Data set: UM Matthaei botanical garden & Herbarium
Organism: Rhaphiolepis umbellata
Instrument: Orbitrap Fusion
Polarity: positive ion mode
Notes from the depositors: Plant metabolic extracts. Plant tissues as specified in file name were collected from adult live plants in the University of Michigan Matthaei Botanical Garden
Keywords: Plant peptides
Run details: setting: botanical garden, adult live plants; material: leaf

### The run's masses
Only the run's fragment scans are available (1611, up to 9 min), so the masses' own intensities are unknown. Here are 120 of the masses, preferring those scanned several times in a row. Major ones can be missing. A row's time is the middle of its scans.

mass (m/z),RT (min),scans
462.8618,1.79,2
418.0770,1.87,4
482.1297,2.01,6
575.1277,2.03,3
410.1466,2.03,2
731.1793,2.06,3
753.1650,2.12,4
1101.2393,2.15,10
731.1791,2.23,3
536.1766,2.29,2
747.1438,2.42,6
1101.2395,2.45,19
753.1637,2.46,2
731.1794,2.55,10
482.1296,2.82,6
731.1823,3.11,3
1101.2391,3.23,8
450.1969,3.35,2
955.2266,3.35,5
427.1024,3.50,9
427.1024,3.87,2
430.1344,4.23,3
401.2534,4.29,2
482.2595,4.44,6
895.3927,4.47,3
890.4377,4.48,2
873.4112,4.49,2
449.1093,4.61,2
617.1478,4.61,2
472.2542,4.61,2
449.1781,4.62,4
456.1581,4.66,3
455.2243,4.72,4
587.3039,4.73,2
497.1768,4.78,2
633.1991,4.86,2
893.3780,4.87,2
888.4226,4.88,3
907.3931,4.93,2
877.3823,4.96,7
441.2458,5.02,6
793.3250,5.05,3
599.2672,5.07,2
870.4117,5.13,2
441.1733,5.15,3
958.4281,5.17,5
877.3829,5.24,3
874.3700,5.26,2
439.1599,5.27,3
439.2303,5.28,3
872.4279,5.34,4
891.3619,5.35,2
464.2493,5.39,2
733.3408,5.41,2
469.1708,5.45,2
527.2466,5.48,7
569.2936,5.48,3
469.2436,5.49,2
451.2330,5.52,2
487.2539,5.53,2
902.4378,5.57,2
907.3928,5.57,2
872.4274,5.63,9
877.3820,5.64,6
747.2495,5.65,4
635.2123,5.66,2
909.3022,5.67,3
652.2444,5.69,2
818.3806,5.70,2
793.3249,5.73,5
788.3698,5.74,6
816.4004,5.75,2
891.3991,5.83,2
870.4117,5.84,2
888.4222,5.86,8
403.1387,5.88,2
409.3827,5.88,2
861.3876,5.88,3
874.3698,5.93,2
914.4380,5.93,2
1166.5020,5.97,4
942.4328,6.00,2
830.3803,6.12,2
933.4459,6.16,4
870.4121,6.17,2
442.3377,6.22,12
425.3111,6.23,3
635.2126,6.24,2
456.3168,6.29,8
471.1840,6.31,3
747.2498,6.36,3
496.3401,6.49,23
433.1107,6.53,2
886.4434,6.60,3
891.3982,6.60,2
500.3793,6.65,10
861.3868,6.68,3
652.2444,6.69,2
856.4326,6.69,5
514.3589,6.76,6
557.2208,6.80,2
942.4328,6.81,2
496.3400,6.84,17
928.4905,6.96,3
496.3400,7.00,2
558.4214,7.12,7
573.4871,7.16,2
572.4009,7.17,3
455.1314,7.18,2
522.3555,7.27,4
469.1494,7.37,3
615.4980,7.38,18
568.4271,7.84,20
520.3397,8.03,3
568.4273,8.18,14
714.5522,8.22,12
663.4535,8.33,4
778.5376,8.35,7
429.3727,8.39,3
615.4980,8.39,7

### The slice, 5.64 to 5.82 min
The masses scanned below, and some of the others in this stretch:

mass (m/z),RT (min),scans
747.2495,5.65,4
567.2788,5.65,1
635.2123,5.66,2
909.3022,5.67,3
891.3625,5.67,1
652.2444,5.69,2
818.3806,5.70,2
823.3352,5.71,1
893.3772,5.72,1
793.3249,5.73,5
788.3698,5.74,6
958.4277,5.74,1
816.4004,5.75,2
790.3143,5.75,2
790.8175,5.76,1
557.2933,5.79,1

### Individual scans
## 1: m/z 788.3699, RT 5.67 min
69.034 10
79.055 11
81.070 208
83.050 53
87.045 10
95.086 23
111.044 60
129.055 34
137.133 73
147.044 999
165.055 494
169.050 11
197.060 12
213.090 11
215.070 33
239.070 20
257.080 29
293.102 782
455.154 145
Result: Likely formula C37H54O17 ([M+NH4]+, ion C37H58NO17+). Estimated probability 0.99.
Peaks: 455.154 = C21H27O11+ | 293.102 = C15H17O6+ | 165.055 = C9H9O3+ | 147.044 = C9H7O2+ | 137.133 = C10H17+ | 111.044 = C6H7O2+ | 83.050 = C5H7O+ | 81.070 = C6H9+

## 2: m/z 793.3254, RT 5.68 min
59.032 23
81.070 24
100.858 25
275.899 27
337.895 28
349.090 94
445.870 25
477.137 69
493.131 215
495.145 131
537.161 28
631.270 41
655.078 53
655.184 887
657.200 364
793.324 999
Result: Appears at about the same time as scan 1, and together they fit one molecule, C37H54O17, as [M+NH4]+ there and [M+Na]+ here. That would make the ion C37H54NaO17+.
Peaks: 793.324 = C37H54NaO17+ (precursor) | 657.200 = C27H38NaO17+ | 655.184 = C27H36NaO17+ | 493.131 = C21H26NaO12+ | 477.137 = C21H26NaO11+ | 349.090 = C15H18NaO8+

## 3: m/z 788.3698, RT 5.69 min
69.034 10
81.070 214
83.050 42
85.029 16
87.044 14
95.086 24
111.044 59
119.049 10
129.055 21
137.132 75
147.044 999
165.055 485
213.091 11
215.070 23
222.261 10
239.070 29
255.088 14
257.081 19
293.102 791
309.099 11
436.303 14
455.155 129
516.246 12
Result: Likely formula C37H54O17 ([M+NH4]+, ion C37H58NO17+). Estimated probability 0.99.
Peaks: 455.155 = C21H27O11+ | 293.102 = C15H17O6+ | 165.055 = C9H9O3+ | 147.044 = C9H7O2+ | 137.132 = C10H17+ | 111.044 = C6H7O2+ | 83.050 = C5H7O+ | 81.070 = C6H9+

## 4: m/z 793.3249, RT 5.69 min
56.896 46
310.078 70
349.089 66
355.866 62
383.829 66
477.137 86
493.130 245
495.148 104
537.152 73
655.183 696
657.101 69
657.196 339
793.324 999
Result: Appears at about the same time as scan 1, and the two masses fit one molecule, C37H54O17, as [M+NH4]+ there and [M+Na]+ here. So this ion is probably C37H54NaO17+.
Peaks: 793.324 = C37H54NaO17+ (precursor) | 655.183 = C27H36NaO17+ | 495.148 = C21H28NaO12+ | 477.137 = C21H26NaO11+ | 349.089 = C15H18NaO8+

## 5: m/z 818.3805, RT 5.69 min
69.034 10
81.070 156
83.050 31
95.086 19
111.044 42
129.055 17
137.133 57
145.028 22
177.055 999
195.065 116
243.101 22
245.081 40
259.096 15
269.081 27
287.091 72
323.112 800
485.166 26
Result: Likely formula C38H56O18 ([M+NH4]+, ion C38H60NO18+). This ion alone may not settle the call. Estimated probability 0.72.
Peaks: 323.112 = C16H19O7+ | 287.091 = C16H15O5+ | 195.065 = C10H11O4+ | 177.055 = C10H9O3+ | 137.133 = C10H17+ | 111.044 = C6H7O2+ | 81.070 = C6H9+

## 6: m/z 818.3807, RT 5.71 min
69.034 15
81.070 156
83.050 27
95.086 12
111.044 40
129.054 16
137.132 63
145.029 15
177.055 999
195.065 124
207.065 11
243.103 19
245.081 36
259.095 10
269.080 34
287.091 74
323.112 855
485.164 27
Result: Likely formula C38H56O18 ([M+NH4]+, ion C38H60NO18+). This ion alone may not settle the call. Estimated probability 0.72.
Peaks: 323.112 = C16H19O7+ | 287.091 = C16H15O5+ | 195.065 = C10H11O4+ | 177.055 = C10H9O3+ | 137.132 = C10H17+ | 81.070 = C6H9+

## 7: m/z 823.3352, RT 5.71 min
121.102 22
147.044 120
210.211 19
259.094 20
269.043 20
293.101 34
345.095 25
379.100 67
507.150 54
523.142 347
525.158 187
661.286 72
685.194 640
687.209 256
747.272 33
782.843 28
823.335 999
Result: Appears at about the same time as scan 5, and the two masses fit one molecule, C38H56O18, as [M+NH4]+ there and [M+Na]+ here. So this ion is probably C38H56NaO18+.
Peaks: 823.335 = C38H56NaO18+ (precursor) | 687.209 = C28H40NaO18+ | 685.194 = C28H38NaO18+ | 661.286 = C32H46NaO13+ | 525.158 = C22H30NaO13+ | 523.142 = C22H28NaO13+ | 379.100 = C16H20NaO9+ | 147.044 = C9H7O2+

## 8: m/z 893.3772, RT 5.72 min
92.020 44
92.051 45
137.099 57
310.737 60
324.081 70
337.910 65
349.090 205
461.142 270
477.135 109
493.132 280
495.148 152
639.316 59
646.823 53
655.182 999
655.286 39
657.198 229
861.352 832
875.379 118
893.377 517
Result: Likely formula C42H62O19 ([M+Na]+, ion C42H62NaO19+). This ion alone may not settle the call. Estimated probability 0.81.
Peaks: 893.377 = C42H62NaO19+ (precursor) | 861.352 = C41H58NaO18+ | 495.148 = C21H28NaO12+ | 493.132 = C21H26NaO12+ | 461.142 = C21H26NaO10+ | 349.090 = C15H18NaO8+

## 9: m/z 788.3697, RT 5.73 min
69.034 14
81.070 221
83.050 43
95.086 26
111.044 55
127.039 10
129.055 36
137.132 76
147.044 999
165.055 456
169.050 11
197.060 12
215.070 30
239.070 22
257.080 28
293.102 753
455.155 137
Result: Likely formula C37H54O17 ([M+NH4]+, ion C37H58NO17+). Estimated probability 0.99.
Peaks: 455.155 = C21H27O11+ | 293.102 = C15H17O6+ | 165.055 = C9H9O3+ | 147.044 = C9H7O2+ | 137.132 = C10H17+ | 111.044 = C6H7O2+ | 83.050 = C5H7O+ | 81.070 = C6H9+

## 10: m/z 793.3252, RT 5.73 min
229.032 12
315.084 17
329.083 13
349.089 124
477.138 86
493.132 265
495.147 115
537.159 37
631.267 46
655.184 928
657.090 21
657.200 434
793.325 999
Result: Appears at about the same time as scan 1, and the two masses fit one molecule, C37H54O17, as [M+NH4]+ there and [M+Na]+ here. That would make the ion C37H54NaO17+.
Peaks: 793.325 = C37H54NaO17+ (precursor) | 657.200 = C27H38NaO17+ | 655.184 = C27H36NaO17+ | 495.147 = C21H28NaO12+ | 493.132 = C21H26NaO12+ | 349.089 = C15H18NaO8+

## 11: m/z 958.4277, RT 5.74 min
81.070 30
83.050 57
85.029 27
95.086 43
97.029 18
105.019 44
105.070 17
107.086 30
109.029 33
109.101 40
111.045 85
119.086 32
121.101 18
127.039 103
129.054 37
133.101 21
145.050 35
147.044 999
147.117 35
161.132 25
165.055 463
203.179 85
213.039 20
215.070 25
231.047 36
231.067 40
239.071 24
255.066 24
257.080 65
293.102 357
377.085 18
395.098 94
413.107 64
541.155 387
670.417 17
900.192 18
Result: Small ions: 111.045 C6H7O2+, 83.050 C5H7O+.

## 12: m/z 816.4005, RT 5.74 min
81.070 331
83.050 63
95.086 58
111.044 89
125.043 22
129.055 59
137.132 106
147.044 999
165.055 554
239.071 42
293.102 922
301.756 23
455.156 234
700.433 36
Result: Likely formula C39H58O17 ([M+NH4]+, ion C39H62NO17+). Estimated probability 0.98.
Peaks: 455.156 = C21H27O11+ | 293.102 = C15H17O6+ | 239.071 = C15H11O3+ | 165.055 = C9H9O3+ | 147.044 = C9H7O2+ | 137.132 = C10H17+ | 129.055 = C6H9O3+ | 111.044 = C6H7O2+ | 95.086 = C7H11+ | 83.050 = C5H7O+ | 81.070 = C6H9+

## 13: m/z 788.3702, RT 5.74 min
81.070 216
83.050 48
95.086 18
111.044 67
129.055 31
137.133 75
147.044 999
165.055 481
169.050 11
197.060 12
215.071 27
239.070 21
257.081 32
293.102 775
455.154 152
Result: Likely formula C37H54O17 ([M+NH4]+, ion C37H58NO17+). Estimated probability 0.99.
Peaks: 455.154 = C21H27O11+ | 293.102 = C15H17O6+ | 165.055 = C9H9O3+ | 147.044 = C9H7O2+ | 137.133 = C10H17+ | 111.044 = C6H7O2+ | 83.050 = C5H7O+ | 81.070 = C6H9+

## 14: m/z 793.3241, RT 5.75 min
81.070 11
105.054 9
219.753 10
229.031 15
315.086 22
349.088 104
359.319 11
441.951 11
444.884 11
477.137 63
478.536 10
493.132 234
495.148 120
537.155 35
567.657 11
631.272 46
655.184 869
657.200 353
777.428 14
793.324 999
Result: Comes out with scan 1, and the two masses fit one molecule, C37H54O17, as [M+NH4]+ there and [M+Na]+ here. The ion is then C37H54NaO17+.
Peaks: 793.324 = C37H54NaO17+ (precursor) | 657.200 = C27H38NaO17+ | 655.184 = C27H36NaO17+ | 631.272 = C31H44NaO12+ | 495.148 = C21H28NaO12+ | 493.132 = C21H26NaO12+ | 477.137 = C21H26NaO11+ | 349.088 = C24H13O3+

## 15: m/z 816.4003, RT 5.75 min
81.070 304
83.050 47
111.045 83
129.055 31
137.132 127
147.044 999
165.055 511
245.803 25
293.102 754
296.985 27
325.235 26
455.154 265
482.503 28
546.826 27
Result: Likely formula C39H58O17 ([M+NH4]+, ion C39H62NO17+). Estimated probability 0.98.
Peaks: 455.154 = C21H27O11+ | 293.102 = C15H17O6+ | 165.055 = C9H9O3+ | 147.044 = C9H7O2+ | 137.132 = C10H17+ | 111.045 = C6H7O2+ | 83.050 = C5H7O+ | 81.070 = C6H9+

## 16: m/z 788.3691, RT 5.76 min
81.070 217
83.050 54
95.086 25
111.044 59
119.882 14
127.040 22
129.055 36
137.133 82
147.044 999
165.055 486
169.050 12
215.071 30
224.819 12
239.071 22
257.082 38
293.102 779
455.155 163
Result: Likely formula C37H54O17 ([M+NH4]+, ion C37H58NO17+). Estimated probability 0.99.
Peaks: 455.155 = C21H27O11+ | 293.102 = C15H17O6+ | 165.055 = C9H9O3+ | 147.044 = C9H7O2+ | 137.133 = C10H17+ | 111.044 = C6H7O2+ | 83.050 = C5H7O+ | 81.070 = C6H9+

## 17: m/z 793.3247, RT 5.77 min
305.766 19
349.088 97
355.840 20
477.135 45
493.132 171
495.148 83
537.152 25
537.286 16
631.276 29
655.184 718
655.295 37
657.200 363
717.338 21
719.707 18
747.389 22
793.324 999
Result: Appears at about the same time as scan 1, and together they fit one molecule, C37H54O17, as [M+NH4]+ there and [M+Na]+ here. That would make the ion C37H54NaO17+.
Peaks: 793.324 = C37H54NaO17+ (precursor) | 657.200 = C27H38NaO17+ | 655.184 = C27H36NaO17+ | 495.148 = C21H28NaO12+ | 493.132 = C21H26NaO12+ | 477.135 = C21H26NaO11+ | 349.088 = C24H13O3+

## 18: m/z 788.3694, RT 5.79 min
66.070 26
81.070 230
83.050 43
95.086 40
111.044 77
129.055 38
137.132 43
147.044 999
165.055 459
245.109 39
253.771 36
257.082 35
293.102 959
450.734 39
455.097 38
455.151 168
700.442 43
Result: Likely formula C37H54O17 ([M+NH4]+, ion C37H58NO17+). Estimated probability 0.99.
Peaks: 293.102 = C15H17O6+ | 165.055 = C9H9O3+ | 147.044 = C9H7O2+ | 137.132 = C10H17+ | 111.044 = C6H7O2+ | 95.086 = C7H11+ | 83.050 = C5H7O+ | 81.070 = C6H9+

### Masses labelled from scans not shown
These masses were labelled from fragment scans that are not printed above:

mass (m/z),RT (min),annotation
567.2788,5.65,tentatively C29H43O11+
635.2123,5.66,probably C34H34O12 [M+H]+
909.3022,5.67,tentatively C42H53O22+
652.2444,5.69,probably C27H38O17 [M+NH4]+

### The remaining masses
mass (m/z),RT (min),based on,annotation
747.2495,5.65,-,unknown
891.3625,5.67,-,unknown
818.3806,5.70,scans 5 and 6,probably C38H56O18 [M+NH4]+
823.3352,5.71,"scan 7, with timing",probably [M+Na]+ of the molecule that gives 818.3806 (C38H56O18)
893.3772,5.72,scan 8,probably C42H62O19 [M+Na]+
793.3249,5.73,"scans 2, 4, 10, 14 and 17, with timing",probably [M+Na]+ of the molecule that gives 788.3698 (C37H54O17)
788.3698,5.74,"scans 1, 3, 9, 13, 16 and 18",probably C37H54O17 [M+NH4]+
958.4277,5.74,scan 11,unknown
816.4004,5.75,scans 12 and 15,probably C39H58O17 [M+NH4]+
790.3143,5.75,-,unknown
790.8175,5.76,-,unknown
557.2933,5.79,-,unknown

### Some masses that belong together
- At 5.70 min, 2 masses probably come from one molecule, C38H56O18: 818.3806 [M+NH4]+ and 823.3352 [M+Na]+.
- At 5.74 min, 2 masses probably come from one molecule, C37H54O17: 788.3698 [M+NH4]+ and 793.3249 [M+Na]+.